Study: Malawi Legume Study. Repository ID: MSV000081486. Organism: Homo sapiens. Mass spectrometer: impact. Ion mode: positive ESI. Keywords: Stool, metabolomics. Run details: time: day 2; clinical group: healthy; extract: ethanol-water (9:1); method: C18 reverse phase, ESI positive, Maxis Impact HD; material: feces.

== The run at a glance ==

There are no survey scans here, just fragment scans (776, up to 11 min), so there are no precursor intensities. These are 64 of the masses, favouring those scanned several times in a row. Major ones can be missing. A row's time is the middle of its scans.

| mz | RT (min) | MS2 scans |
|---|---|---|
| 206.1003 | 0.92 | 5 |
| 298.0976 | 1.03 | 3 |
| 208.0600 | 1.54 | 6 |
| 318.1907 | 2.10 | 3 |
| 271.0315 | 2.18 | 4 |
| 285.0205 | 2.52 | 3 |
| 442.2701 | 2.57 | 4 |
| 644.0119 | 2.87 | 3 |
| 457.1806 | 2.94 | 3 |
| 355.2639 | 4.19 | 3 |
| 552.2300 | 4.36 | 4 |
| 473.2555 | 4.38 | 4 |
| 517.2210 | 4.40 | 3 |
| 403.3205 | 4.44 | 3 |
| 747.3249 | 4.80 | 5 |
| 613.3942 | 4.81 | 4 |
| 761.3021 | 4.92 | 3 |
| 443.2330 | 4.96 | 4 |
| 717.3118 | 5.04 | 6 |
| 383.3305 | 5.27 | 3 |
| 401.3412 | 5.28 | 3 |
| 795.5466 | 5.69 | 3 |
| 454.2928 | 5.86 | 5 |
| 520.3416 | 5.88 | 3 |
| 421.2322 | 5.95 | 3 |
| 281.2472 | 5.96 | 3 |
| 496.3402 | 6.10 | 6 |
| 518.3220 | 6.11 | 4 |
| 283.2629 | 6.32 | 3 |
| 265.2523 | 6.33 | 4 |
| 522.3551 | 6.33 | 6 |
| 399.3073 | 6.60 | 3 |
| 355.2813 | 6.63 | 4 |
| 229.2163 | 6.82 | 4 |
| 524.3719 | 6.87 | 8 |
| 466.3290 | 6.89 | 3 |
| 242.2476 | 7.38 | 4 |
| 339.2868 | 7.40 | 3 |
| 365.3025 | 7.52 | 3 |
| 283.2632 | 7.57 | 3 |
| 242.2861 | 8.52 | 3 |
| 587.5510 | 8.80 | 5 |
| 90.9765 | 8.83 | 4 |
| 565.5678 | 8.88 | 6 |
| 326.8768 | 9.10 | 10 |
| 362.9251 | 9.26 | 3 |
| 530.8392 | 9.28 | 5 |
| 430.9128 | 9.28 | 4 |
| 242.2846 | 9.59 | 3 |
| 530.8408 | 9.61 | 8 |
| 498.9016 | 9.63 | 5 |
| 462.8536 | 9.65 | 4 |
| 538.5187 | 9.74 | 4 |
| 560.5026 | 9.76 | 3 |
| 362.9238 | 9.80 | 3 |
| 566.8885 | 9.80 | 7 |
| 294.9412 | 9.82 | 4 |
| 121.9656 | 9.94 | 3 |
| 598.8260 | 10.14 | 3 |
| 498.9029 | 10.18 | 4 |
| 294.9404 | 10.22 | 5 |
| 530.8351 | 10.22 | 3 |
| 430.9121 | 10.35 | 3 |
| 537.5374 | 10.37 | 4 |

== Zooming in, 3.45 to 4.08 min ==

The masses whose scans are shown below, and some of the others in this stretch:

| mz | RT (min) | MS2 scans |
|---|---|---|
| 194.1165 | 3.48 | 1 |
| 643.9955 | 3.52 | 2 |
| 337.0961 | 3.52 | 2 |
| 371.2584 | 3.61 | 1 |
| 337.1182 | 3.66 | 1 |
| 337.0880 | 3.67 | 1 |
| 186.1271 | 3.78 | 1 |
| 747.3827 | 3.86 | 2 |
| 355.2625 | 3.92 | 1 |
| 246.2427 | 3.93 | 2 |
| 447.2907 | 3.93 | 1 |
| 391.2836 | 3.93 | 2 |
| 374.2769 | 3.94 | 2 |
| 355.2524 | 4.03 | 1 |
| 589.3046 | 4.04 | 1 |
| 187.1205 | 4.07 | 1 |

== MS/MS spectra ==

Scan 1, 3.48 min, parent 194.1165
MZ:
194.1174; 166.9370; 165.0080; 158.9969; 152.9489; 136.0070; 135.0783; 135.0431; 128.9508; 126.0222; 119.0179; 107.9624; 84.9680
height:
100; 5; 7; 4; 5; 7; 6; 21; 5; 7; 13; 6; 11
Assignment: Ion formula probably C11H16NO2+. This scan alone may not settle the call.

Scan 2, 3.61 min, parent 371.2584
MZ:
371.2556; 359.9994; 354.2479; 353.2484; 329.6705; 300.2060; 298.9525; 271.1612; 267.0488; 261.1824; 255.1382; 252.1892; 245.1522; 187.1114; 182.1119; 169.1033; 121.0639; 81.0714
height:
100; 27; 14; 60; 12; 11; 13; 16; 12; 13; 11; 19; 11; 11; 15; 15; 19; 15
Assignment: Ion formula probably C24H35O3+.

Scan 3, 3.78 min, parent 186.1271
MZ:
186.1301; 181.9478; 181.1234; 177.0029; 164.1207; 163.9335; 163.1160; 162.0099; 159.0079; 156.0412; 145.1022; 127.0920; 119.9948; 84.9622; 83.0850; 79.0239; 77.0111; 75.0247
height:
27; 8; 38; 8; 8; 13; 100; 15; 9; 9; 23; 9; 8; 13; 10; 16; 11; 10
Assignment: By mass alone: 145.1022 C11H13+. No confident formula. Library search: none.

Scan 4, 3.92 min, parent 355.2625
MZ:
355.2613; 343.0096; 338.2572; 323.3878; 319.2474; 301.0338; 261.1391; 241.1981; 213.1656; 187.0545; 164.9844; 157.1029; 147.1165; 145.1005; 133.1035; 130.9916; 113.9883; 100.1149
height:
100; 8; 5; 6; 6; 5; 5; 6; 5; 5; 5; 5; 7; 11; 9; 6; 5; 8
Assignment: Ion formula probably C24H35O2+.

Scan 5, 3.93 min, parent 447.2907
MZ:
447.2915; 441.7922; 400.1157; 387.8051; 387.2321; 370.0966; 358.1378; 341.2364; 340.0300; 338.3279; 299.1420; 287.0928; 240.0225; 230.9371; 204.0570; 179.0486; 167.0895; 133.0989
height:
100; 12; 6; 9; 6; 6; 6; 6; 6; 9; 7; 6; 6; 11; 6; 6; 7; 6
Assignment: Ion formula probably C21H44NaO8+. This ion alone may not settle the call.

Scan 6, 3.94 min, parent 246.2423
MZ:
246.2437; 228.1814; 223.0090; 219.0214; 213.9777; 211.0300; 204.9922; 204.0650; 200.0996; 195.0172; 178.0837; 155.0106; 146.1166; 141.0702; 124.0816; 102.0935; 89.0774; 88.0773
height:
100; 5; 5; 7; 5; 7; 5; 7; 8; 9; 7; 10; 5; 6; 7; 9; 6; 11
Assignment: Ion formula probably C14H32NO2+.

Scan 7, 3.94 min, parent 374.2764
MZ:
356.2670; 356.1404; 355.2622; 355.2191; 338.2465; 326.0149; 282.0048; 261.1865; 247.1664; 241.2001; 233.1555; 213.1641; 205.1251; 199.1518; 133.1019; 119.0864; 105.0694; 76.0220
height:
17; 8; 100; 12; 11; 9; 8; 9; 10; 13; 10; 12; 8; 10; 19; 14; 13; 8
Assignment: By mass alone: 133.1019 C10H13+, 119.0864 C9H11+. No confident formula. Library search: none.

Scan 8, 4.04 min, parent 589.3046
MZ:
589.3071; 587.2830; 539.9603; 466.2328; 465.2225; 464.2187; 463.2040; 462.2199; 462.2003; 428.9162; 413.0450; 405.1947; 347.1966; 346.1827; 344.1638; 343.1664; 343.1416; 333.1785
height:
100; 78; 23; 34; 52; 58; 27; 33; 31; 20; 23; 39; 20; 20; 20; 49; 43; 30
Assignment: Likely formula C33H40N4O6 ([M+H]+, ion C33H41N4O6+). This scan alone may not settle the call. Confidence 0.75.
Chance of each structure for C33H40N4O6 [M+H]+:
  C=CC1=C(C)C(CC2=NC(=Cc3[nH]c(CC4NC(=O)C(C)=C4CC)c(C)c3CCC(=O)O)C(CCC(=O)O)=C2C)NC1=O: 31%
  C=CC1=C(C)C(=O)NC1CC1=NC(=Cc2[nH]c(CC3NC(=O)C(CC)=C3C)c(C)c2CCC(=O)O)C(CCC(=O)O)=C1C: 3%
  something else: 66%
Peaks:
  343.1664: C19H23N2O4+
  344.1638: C23H22NO2+
  346.1827: C23H24NO2+
  347.1966: C19H27N2O4+
  405.1947: C23H25N4O3+
  462.2003: C26H28N3O5+
  462.2199: C30H28N3O2+
  463.2040: C30H27N2O3+
  466.2328: C26H32N3O5+
  589.3071: precursor

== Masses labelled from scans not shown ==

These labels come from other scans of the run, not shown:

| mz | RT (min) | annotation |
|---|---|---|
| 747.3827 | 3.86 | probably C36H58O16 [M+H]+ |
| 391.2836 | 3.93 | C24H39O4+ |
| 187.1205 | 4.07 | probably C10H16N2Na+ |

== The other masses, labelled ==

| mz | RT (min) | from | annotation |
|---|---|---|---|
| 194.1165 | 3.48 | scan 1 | tentatively C11H16NO2+ |
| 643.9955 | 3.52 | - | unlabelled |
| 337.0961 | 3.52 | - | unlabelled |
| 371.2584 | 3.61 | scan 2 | tentatively C24H35O3+ |
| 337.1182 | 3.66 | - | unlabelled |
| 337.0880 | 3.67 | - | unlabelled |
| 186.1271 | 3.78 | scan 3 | unlabelled |
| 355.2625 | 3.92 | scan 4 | tentatively C24H35O2+ |
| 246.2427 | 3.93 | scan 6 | tentatively C14H32NO2+ |
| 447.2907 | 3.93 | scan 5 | tentatively C21H44NaO8+ |
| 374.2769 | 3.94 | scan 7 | unlabelled |
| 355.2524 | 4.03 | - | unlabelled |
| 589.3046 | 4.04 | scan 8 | probably C33H40N4O6 [M+H]+ |